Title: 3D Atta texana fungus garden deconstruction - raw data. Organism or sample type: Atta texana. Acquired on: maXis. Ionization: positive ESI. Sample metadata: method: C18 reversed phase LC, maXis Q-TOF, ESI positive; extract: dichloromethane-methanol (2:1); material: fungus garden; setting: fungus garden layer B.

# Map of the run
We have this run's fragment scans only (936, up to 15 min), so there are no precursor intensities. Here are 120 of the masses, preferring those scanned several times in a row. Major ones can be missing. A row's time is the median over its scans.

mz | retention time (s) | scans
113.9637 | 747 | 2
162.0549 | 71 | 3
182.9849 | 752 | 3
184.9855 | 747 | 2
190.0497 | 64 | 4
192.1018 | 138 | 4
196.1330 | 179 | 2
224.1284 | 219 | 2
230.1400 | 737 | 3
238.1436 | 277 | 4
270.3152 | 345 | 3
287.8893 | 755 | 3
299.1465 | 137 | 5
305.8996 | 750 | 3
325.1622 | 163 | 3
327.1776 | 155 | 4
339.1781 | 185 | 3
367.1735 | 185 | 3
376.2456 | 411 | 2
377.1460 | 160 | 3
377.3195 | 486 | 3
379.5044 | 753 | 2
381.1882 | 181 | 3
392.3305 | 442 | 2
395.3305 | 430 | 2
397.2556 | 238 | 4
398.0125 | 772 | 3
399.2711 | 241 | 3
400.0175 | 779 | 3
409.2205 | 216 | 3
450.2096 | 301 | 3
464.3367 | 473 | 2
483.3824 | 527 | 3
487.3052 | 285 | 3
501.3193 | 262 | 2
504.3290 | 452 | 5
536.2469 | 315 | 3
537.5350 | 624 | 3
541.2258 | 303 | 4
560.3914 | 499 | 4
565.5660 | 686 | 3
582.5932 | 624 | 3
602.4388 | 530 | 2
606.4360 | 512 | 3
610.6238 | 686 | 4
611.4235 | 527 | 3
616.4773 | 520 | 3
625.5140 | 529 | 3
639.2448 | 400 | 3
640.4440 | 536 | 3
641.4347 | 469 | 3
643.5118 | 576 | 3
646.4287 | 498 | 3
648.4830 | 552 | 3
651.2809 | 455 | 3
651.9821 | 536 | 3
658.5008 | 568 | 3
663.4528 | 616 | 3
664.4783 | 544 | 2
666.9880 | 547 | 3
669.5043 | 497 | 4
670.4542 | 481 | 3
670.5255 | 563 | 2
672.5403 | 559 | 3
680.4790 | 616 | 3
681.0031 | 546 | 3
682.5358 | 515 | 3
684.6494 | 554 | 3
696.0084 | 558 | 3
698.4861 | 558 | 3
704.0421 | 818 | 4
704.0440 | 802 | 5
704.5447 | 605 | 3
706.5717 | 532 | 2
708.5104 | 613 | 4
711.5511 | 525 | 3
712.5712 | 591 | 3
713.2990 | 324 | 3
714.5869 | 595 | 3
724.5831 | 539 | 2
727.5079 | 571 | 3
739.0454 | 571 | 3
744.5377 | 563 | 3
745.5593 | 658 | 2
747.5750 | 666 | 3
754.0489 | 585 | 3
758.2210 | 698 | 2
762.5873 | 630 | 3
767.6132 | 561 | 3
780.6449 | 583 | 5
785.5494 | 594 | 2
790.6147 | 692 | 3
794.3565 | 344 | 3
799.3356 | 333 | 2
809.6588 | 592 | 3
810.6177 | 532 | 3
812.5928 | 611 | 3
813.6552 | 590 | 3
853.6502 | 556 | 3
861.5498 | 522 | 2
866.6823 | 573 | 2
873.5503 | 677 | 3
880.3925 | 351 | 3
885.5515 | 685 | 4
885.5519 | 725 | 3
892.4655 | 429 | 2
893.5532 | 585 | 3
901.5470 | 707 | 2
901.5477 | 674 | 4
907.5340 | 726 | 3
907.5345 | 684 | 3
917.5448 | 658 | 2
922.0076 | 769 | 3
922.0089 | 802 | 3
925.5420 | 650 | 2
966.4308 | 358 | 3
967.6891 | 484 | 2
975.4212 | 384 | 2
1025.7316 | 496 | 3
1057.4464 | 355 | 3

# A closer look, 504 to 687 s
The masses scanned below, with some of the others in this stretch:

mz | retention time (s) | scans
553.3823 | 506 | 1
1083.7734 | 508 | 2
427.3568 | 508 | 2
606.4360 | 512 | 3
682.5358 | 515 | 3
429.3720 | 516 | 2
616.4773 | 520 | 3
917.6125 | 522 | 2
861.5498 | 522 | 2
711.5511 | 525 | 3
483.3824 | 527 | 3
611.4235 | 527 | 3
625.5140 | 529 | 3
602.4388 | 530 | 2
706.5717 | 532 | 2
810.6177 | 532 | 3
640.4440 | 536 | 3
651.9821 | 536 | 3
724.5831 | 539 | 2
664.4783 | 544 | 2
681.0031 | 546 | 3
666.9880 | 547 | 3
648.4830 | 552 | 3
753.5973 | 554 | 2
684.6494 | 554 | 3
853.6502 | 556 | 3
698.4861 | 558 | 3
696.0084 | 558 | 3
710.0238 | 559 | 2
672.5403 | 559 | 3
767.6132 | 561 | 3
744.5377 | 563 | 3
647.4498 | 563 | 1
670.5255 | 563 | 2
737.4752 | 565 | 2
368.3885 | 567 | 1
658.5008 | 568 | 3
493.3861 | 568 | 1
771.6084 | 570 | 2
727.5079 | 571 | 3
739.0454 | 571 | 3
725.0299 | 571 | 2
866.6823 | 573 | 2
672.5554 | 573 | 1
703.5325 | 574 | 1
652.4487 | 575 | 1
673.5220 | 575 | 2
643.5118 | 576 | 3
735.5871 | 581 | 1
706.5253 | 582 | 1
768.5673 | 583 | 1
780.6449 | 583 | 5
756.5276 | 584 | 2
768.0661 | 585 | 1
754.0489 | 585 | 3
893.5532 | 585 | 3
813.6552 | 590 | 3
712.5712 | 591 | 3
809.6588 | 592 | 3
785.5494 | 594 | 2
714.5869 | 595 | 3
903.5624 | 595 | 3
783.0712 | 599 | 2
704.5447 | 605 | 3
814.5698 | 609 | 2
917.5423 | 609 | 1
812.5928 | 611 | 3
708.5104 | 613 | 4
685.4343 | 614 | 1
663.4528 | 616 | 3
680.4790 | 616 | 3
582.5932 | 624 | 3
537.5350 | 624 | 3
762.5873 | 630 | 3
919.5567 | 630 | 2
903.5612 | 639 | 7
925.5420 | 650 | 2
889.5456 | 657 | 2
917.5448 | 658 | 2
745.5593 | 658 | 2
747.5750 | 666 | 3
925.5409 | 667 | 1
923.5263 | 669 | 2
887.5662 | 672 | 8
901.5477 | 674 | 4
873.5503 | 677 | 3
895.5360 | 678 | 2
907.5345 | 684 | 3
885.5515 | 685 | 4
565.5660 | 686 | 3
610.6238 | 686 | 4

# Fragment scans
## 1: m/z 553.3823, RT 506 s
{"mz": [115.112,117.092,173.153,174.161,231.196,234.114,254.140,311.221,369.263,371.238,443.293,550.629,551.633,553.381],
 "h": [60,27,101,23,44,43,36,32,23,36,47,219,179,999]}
By mass alone: 174.161 C8H20N3O+, 115.112 C7H15O+.

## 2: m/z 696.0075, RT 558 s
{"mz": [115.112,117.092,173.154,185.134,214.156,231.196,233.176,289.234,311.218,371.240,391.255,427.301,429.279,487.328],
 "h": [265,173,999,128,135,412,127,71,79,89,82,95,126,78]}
By mass alone: 173.154 C10H21O2+, 115.112 C7H15O+.

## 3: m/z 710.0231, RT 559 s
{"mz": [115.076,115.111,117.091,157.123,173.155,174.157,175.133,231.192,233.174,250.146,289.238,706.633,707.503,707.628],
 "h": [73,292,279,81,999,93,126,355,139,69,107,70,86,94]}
By mass alone: 157.123 C9H17O2+.

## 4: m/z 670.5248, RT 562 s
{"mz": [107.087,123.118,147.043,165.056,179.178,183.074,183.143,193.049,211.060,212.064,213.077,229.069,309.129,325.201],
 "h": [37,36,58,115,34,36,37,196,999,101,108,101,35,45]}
Ion C38H72NO8+, likely [M+NH4]+ of C38H68O8; structure open. A better scan would help confirm this. Confidence 0.76.
Peaks: 193.049 C10H9O4+ | 211.060 C10H11O5+ | 213.077 C13H11NO2+• | 325.201 C18H29O5+
Ranked candidates for C38H68O8 [M+NH4]+: CCCCCCCCCCCCC(O)C1CCC(C(O)CCCC2OC(C)(C)OC2CCCCCC(O)CC2=CC(C)OC2=O)O1, p=15% | CCCCCCCCCCCCC(O)C1CCC(C(O)CCC2CC(CCCCCC(O)CC3=CC(C)OC3=O)OC(C)(C)O2)O1, p=9% | CCCCCCCCCCCCC1OC(C)(C)OC1CCC(O)C1CCC(CC(O)CCCCCC(O)CC2=CC(C)OC2=O)O1, p=7% | CCCCCCCCCCCCC(O)C1CCC(C(O)CCC(O)C2CCC(CCCCCCC(O)CC3=CC(C)OC3=O)O2)O1, p=4% | none of these, p=65%

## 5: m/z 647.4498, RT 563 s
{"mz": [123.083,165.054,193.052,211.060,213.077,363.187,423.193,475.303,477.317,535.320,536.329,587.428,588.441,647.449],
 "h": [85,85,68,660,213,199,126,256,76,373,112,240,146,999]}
Ion C36H64NaO8+, likely [M+Na]+ of C36H64O8; structure open. A better scan would help confirm this. Confidence 0.80.
Peaks: 165.054 C9H9O3+ | 211.060 C10H11O5+ | 475.303 C26H44NaO6+ | 477.317 C26H46NaO6+ | 587.428 C34H60NaO6+ loss of C2H4O2 | 588.441 C36H60O6+• | 647.449 C36H64NaO8+ (precursor)

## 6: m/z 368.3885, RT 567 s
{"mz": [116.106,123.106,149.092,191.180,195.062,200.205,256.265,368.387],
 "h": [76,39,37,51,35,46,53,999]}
Best ion formula, uncertain: C24H50NO+. A better scan would help confirm this.

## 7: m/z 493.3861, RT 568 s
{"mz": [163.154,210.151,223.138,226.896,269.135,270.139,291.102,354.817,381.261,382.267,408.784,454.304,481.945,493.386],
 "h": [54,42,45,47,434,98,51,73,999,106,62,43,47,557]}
Ion C28H54NaO5+, likely [M+Na]+ of C28H54O5; structure open. Confidence 0.80.
Peaks: 269.135 C12H22NaO5+ | 381.261 C20H38NaO5+ | 493.386 C28H54NaO5+ (precursor)
Ranked candidates for C28H54O5 [M+Na]+: 2-ethylhexyl 6-[6-(2-ethylhexoxy)-6-oxohexoxy]hexanoate, CCCCC(CC)COC(=O)CCCCCOCCCCCC(=O)OCC(CC)CCCC, p=21% | CCCCC(CC)COC(=O)CC(OCC(CC)CCCC)C(=O)OCC(CC)CCCC (in silico), p=3% | none of these, p=76%

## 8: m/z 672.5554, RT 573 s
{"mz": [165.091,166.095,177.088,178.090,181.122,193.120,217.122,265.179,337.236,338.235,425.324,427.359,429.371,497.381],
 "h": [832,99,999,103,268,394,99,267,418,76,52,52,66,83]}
Best ion formula, uncertain: C42H74NO5+. A better scan would help confirm this. Confidence 0.79.
Peaks: 165.091 C10H13O2+ | 181.122 C11H17O2+ | 217.122 C14H17O2+ | 265.179 C16H25O3+ | 337.236 C20H33O4+ | 425.324 C25H45O5+ | 427.359 C29H47O2+ | 429.371 C29H49O2+

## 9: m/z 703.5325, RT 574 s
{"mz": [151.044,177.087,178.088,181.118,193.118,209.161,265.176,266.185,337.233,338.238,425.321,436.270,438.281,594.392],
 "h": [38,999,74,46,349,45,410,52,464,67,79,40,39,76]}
Unknown.

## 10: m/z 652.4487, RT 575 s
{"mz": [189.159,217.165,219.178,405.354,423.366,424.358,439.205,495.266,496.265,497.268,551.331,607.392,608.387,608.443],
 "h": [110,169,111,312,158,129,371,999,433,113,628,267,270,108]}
Mass differences fit C2H7N to 607.392.

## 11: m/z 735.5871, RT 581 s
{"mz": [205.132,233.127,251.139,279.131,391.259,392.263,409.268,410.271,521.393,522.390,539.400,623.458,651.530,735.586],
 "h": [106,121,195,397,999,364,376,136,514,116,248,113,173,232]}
Best ion formula, uncertain: C43H79N2O7+. Confidence 0.59.
Peaks: 251.139 C13H19N2O3+ | 391.259 C22H35N2O4+ | 409.268 C22H37N2O5+ | 521.393 C30H53N2O5+ | 522.390 C31H54O6+• | 651.530 C38H71N2O6+ loss of C5H8O | 735.586 C43H79N2O7+ (precursor)

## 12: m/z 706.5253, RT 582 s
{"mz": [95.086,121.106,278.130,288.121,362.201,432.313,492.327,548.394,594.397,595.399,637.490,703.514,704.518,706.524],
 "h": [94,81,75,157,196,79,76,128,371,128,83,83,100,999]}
By mass alone: 95.086 C7H11+.

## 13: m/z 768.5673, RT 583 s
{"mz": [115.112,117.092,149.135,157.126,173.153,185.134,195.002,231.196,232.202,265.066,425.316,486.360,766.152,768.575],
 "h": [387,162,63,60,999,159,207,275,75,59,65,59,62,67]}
By mass alone: 117.092 C6H13O2+, 115.112 C7H15O+.

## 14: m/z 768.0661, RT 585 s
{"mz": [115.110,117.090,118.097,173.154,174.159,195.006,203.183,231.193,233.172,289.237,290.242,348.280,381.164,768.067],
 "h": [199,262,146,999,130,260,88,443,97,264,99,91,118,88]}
By mass alone: 173.154 C10H21O2+, 118.097 C4H12N3O+.

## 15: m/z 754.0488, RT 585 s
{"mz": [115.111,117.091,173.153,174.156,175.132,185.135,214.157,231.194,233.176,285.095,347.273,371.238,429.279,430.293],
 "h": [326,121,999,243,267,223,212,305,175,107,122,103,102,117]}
By mass alone: 117.091 C6H13O2+.

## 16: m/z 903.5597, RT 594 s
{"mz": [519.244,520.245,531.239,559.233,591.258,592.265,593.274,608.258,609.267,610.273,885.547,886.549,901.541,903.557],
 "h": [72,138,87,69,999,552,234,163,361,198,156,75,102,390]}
Ion C55H75N4O7+, likely [M+H]+ of C55H74N4O7; structure open. Confidence 0.86. Likely class: Tetrapyrroles and derivatives.
Peaks: 559.233 C34H31N4O4+ | 591.258 C35H35N4O5+ | 592.265 C35H36N4O5+• | 593.274 C35H37N4O5+ | 609.267 C35H37N4O6+ | 885.547 C55H73N4O6+ loss of H2O | 903.557 C55H75N4O7+ (precursor)

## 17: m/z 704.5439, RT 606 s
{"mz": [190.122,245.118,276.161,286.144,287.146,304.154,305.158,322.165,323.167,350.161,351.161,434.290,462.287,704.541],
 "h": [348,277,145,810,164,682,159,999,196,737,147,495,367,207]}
Ranked ion formulas (unconfirmed): C42H74NO7+ 0.76. If right, neutral C42H73NO7, [M+H]+. Under C42H74NO7+: assigned ions: 462.287 C26H40NO6+, 434.290 C25H40NO5+, 350.161 C18H24NO6+, 322.165 C17H24NO5+, 304.154 C17H22NO4+, 286.144 C17H20NO3+, 245.118 C15H17O3+, 190.122 C12H16NO+.

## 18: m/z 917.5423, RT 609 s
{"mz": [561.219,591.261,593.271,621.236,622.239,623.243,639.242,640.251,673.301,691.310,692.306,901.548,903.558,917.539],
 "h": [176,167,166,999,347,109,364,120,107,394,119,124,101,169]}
Ion C55H73N4O8+, likely [M+H]+ of C55H72N4O8; structure open. A better scan would help confirm this. Confidence 0.73.
Peaks: 591.261 C35H35N4O5+ | 593.271 C32H39N3O8+• | 621.236 C35H33N4O7+ | 639.242 C35H35N4O8+ | 640.251 C35H36N4O8+• | 673.301 C40H41N4O6+ | 691.310 C40H43N4O7+ | 692.306 C41H44N2O8+• | 917.539 C55H73N4O8+ (precursor)

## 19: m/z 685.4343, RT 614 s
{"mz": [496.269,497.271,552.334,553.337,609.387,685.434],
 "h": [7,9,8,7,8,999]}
Best ion formula, uncertain: C42H63NaO4P+. Another ion of the same compound would help confirm this.

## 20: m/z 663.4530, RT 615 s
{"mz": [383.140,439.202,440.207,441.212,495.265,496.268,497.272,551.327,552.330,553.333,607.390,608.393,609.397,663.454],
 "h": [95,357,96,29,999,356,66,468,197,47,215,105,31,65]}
Putatively Tris(2,4-di-tert-butylphenyl)phosphate (C42H63O4P, [M+H]+): CC(C)(C)c1ccc(OP(=O)(Oc2ccc(C(C)(C)C)cc2C(C)(C)C)Oc2ccc(C(C)(C)C)cc2C(C)(C)C)c(C(C)(C)C)c1.
Peaks: 383.140 C22H24O4P+ | 439.202 C26H32O4P+ | 495.265 C30H40O4P+ | 551.327 C34H48O4P+ | 607.390 C38H56O4P+ loss of C4H8 | 663.454 C42H64O4P+ (precursor)

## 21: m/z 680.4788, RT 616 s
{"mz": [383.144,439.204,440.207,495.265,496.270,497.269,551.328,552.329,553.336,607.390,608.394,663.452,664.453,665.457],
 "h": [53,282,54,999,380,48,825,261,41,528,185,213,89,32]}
Appears at about the same time as scan 20, and the two masses fit one molecule, C42H63O4P, as [M+H]+ there and [M+NH4]+ here. Likely Tris(2,4-di-tert-butylphenyl)phosphate, CC(C)(C)c1ccc(OP(=O)(Oc2ccc(C(C)(C)C)cc2C(C)(C)C)Oc2ccc(C(C)(C)C)cc2C(C)(C)C)c(C(C)(C)C)c1 (C42H63O4P, [M+NH4]+). Confidence 0.80.
Peaks: 439.204 C26H32O4P+ | 495.265 C30H40O4P+ | 551.328 C34H48O4P+ | 607.390 C38H56O4P+ loss of C4H11N | 663.452 C42H64O4P+ loss of NH3
Ranked candidates for C42H63O4P [M+NH4]+: Tris(2,4-di-tert-butylphenyl)phosphate, CC(C)(C)c1ccc(OP(=O)(Oc2ccc(C(C)(C)C)cc2C(C)(C)C)Oc2ccc(C(C)(C)C)cc2C(C)(C)C)c(C(C)(C)C)c1, p=80% | none of these, p=20%

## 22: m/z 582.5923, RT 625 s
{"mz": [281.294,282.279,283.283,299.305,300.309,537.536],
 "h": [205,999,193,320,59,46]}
Likely N-[2-(hexadecanoylamino)ethyl]octadecanamide, CCCCCCCCCCCCCCCCCC(=O)NCCNC(=O)CCCCCCCCCCCCCCC or a close isomer (C36H72N2O2, [M+NH4]+). Confidence 0.71.
Peaks: 281.294 C18H37N2+ | 282.279 C18H36NO+ | 299.305 C18H39N2O+ | 537.536 C34H69N2O2+ loss of C2H7N

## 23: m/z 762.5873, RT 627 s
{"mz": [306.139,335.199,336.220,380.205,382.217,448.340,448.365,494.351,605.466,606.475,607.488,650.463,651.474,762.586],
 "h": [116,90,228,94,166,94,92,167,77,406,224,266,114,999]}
Unassigned.

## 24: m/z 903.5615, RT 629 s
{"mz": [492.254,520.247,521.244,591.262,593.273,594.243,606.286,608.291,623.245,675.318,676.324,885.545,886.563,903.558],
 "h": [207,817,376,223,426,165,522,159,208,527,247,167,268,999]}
Ion C55H75N4O7+, likely [M+H]+ of C55H74N4O7; structure open. Confidence 0.76.
Peaks: 492.254 C33H34NO3+ | 520.247 C34H34NO4+ | 521.244 C33H33N2O4+ | 591.262 C35H35N4O5+ | 593.273 C35H37N4O5+ | 606.286 C38H40NO6+ | 675.318 C40H43N4O6+ | 676.324 C42H46NO7+ | 886.563 C55H74N4O6+• | 903.558 C55H75N4O7+ (precursor)

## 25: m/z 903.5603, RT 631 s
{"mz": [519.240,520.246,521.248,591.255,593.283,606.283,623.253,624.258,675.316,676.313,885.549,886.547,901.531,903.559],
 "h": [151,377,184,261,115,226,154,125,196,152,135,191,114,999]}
Ion C55H75N4O7+, likely [M+H]+ of C55H74N4O7; structure open. Confidence 0.76.
Peaks: 606.283 C38H40NO6+ | 624.258 C35H36N4O7+• | 675.316 C40H43N4O6+ | 676.313 C41H44N2O7+• | 885.549 C55H73N4O6+ loss of H2O | 903.559 C55H75N4O7+ (precursor)

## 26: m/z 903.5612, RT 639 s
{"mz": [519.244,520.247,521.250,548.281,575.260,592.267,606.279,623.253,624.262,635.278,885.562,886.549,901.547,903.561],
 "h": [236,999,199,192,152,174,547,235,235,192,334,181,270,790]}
Best ion formula, uncertain: C55H75N4O7+. A better scan would help confirm this.

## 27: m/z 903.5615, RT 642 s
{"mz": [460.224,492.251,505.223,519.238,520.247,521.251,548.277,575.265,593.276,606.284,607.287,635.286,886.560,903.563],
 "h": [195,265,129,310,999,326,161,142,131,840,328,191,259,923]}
Ion C55H75N4O7+, likely [M+H]+ of C55H74N4O7; structure open. A better scan would help confirm this. Confidence 0.77.
Peaks: 460.224 C27H30N3O4+ | 520.247 C34H34NO4+ | 575.265 C35H35N4O4+ | 593.276 C35H37N4O5+ | 606.284 C38H40NO6+ | 635.286 C37H39N4O6+ | 886.560 C55H74N4O6+• | 903.563 C55H75N4O7+ (precursor)

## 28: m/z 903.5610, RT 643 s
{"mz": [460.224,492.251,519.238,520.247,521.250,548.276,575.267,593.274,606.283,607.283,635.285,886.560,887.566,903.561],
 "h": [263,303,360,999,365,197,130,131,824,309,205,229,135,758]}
Ion C55H75N4O7+, likely [M+H]+ of C55H74N4O7; structure open. A better scan would help confirm this. Confidence 0.72.
Peaks: 460.224 C27H30N3O4+ | 520.247 C34H34NO4+ | 575.267 C35H35N4O4+ | 593.274 C35H37N4O5+ | 606.283 C38H40NO6+ | 635.285 C37H39N4O6+ | 886.560 C55H74N4O6+• | 903.561 C55H75N4O7+ (precursor)

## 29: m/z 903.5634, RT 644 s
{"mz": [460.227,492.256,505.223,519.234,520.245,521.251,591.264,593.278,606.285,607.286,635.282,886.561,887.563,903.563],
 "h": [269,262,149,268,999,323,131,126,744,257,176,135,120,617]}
Best ion formula, uncertain: C55H75N4O7+. A better scan would help confirm this. Confidence 0.70.
Peaks: 460.227 C32H30NO2+ | 519.234 C29H33N3O6+• | 591.264 C37H37NO6+• | 593.278 C35H37N4O5+ | 606.285 C38H40NO6+ | 886.561 C55H74N4O6+•

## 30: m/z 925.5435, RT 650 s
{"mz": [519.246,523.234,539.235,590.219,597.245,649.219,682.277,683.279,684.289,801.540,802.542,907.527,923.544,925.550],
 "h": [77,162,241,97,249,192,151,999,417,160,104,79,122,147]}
Best ion formula, uncertain: C55H74N4NaO7+. Another ion of the same compound would help confirm this.

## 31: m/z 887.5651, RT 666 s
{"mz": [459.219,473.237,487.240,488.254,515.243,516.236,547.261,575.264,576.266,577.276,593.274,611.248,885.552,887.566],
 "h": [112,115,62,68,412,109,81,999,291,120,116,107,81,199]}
Best ion formula, uncertain: C55H75N4O6+. A better scan would help confirm this. Confidence 0.77.
Peaks: 473.237 C24H33N4O6+ | 488.254 C29H34N3O4+ | 516.236 C31H34NO6+ | 547.261 C35H35N2O4+ | 575.264 C35H35N4O4+ | 593.274 C35H37N4O5+ | 887.566 C55H75N4O6+ (precursor)

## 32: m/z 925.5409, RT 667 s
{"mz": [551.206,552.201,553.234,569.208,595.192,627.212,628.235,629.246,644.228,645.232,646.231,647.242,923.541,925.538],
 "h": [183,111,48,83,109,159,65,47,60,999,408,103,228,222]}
Ion C55H74N4NaO7+, likely [M+Na]+ of C55H74N4O7; structure open. Confidence 0.74. Likely class: Tetrapyrroles and derivatives. Another ion of the same compound would help confirm this.
Peaks: 627.212 C36H32N2NaO7+ | 645.232 C35H34N4NaO7+ | 925.538 C55H74N4NaO7+ (precursor)

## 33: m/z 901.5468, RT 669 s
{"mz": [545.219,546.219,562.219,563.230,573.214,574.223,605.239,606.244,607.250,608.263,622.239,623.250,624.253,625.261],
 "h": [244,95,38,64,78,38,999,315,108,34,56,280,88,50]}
[M+H]+ of C55H72N4O7; a weak lead is C=Cc1c(C)c2cc3nc(c4c5[nH]c(cc6nc(cc1[nH]2)C(C=O)=C6CC)c(C)c5C(=O)C4(O)C(=O)OC)C(CCC(=O)OCC=C(C)CCCC(C)CCCC(C)CCCC(C)C)C3C or something close to it. Confidence 0.51. Likely class: Tetrapyrroles and derivatives.
Peaks: 545.219 C33H29N4O4+ | 563.230 C33H31N4O5+ | 573.214 C34H29N4O5+ | 605.239 C35H33N4O6+ | 623.250 C35H35N4O7+

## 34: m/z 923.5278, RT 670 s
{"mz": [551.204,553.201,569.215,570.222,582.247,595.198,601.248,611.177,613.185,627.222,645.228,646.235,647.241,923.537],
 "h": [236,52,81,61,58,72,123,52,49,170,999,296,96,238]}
Ion C55H72N4NaO7+, likely [M+Na]+ of C55H72N4O7; structure open. A better scan would help confirm this. Confidence 0.73.
Peaks: 595.198 C34H28N4NaO5+ | 601.248 C38H35NO6+• | 611.177 C35H28N2NaO7+ | 627.222 C35H32N4NaO6+ | 645.228 C35H34N4NaO7+ | 923.537 C55H72N4NaO7+ (precursor)

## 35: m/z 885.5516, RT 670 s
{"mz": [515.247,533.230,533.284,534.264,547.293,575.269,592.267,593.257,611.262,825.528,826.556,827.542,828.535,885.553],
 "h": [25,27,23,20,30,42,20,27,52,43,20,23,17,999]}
Best ion formula, uncertain: C55H73N4O6+. Confidence 0.74. Likely class: Tetrapyrroles and derivatives. A better scan would help confirm this.
Peaks: 515.247 C35H33NO3+• | 533.230 C35H33O5+ | 533.284 C40H37O+ | 534.264 C35H36NO4+ | 592.267 C37H38NO6+ | 825.528 C53H69N4O4+ loss of C2H4O2 | 827.542 C53H71N4O4+ loss of C2H2O2 | 885.553 C55H73N4O6+ (precursor)
Ranked candidates for C55H72N4O6 [M+H]+: C=CC1=C(C)C2=NC1=CC1=NC(=C(CC)C1=CO)C=c1[nH]c3c(c1C)C(=O)C(C(=O)OC)C=3C1=NC(=C2)C(C)C1CCC(=O)OCC=C(C)CCCC(C)CCCC(C)CCCC(C)C, p=9% | CC=C1c2cc3[nH]c4c(c3C)C(=O)C(C(=O)OC)=c4c3nc(cc4[nH]c(cc(n2)C1C)c(=C(C)O)c4C)C(C)C3CCC(=O)OCC=C(C)CCCC(C)CCCC(C)CCC=C(C)C, p=3% | none of these, p=88%

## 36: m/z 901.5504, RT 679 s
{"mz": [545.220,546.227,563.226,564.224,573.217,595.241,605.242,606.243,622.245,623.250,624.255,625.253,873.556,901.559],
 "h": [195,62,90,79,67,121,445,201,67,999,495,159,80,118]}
[M+H]+ of C55H72N4O7; a weak lead is C=CC1=C(C)C2=NC1=CC1=NC(=C(CC)C1=CO)C=c1[nH]c3c(c1C)C(=O)C(O)(C(=O)OC)C=3C1=NC(=C2)C(C)C1CCC(=O)OCC=C(C)CCCC(C)CCCC(C)CCCC(C)C or something close to it. Confidence 0.57.
Peaks: 545.220 C33H29N4O4+ | 546.227 C35H32NO5+ | 563.226 C33H31N4O5+ | 595.241 C35H35N2O7+ | 605.242 C35H33N4O6+ | 623.250 C35H35N4O7+ | 873.556 C54H73N4O6+ loss of CO

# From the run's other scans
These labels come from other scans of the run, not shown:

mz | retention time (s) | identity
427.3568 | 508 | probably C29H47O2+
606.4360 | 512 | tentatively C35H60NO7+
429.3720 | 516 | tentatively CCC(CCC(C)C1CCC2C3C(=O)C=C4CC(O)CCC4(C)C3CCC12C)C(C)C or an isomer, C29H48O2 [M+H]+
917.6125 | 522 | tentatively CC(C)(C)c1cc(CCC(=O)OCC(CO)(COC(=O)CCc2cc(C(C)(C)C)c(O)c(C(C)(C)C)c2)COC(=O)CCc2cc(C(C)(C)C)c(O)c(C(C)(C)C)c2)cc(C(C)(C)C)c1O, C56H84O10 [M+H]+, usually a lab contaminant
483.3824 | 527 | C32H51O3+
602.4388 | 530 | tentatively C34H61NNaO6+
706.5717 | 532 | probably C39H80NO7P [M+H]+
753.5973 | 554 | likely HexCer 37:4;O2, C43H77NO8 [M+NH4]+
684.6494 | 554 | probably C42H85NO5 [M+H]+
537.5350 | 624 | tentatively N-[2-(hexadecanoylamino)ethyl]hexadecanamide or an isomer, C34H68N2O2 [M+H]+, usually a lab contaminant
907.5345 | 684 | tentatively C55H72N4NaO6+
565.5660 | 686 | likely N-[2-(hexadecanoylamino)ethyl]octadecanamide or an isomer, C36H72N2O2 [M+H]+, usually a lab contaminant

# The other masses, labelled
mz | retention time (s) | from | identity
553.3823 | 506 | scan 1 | no label
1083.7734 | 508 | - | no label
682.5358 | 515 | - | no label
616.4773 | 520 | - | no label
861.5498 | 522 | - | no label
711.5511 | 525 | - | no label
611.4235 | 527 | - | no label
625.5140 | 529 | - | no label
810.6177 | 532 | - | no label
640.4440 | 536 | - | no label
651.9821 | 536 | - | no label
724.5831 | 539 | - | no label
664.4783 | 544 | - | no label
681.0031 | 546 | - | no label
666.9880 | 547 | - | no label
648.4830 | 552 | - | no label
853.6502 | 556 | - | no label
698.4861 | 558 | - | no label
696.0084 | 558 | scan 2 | no label
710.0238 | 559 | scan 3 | no label
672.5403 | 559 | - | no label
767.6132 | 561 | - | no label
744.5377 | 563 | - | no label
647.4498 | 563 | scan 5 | probably C36H64O8 [M+Na]+
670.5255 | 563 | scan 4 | probably C38H68O8 [M+NH4]+
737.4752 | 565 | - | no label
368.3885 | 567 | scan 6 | tentatively C24H50NO+
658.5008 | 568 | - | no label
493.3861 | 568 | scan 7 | probably C28H54O5 [M+Na]+
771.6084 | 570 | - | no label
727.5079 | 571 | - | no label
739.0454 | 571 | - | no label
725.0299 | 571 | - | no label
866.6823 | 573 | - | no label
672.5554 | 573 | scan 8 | tentatively C42H74NO5+
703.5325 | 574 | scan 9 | no label
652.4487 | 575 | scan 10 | no label
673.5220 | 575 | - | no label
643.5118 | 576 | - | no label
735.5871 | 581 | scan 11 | tentatively C43H79N2O7+
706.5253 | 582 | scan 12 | no label
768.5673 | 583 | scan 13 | no label
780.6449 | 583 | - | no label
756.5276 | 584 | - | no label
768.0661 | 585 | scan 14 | no label
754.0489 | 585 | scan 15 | no label
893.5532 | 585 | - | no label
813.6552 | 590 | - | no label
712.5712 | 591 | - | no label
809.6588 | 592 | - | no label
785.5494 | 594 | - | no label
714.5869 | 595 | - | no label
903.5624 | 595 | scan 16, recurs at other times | probably C55H74N4O7 [M+H]+ (perhaps background, or a peak's tail)
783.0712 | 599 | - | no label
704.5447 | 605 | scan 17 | no label
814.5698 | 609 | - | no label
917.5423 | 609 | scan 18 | probably C55H72N4O8 [M+H]+
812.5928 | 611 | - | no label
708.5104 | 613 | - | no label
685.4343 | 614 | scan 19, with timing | probably [M+Na]+ of the molecule that gives 663.4528 (putatively Tris(2,4-di-tert-butylphenyl)phosphate), usually a lab contaminant
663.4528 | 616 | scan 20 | putatively Tris(2,4-di-tert-butylphenyl)phosphate, C42H63O4P [M+H]+, usually a lab contaminant
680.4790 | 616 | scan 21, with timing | probably [M+NH4]+ of the molecule that gives 663.4528 (putatively Tris(2,4-di-tert-butylphenyl)phosphate), usually a lab contaminant
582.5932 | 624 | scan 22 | likely N-[2-(hexadecanoylamino)ethyl]octadecanamide or an isomer, C36H72N2O2 [M+NH4]+, usually a lab contaminant
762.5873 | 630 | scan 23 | no label
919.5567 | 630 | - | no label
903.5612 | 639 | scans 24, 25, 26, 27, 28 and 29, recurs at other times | probably C55H74N4O7 [M+H]+ (perhaps background, or a peak's tail)
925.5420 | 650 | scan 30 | tentatively C55H74N4NaO7+
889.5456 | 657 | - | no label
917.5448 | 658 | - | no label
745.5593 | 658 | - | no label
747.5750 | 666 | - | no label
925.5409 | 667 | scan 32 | probably C55H74N4O7 [M+Na]+
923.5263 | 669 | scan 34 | probably C55H72N4O7 [M+Na]+
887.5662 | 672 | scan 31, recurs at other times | tentatively C55H75N4O6+ (perhaps background, or a peak's tail)
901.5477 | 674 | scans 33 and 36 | tentatively C=Cc1c(C)c2cc3nc(c4c5[nH]c(cc6nc(cc1[nH]2)C(C=O)=C6CC)c(C)c5C(=O)C4(O)C(=O)OC)C(CCC(=O)OCC=C(C)CCCC(C)CCCC(C)CCCC(C)C)C3C or an isomer, C55H72N4O7 [M+H]+
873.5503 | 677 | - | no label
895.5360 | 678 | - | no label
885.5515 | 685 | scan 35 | tentatively C55H73N4O6+
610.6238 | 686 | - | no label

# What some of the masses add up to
- At 616 s, 3 masses probably come from one molecule, putatively Tris(2,4-di-tert-butylphenyl)phosphate (C42H63O4P), usually a lab contaminant: 663.4528 [M+H]+, 685.4343 [M+Na]+ and 680.4790 [M+NH4]+.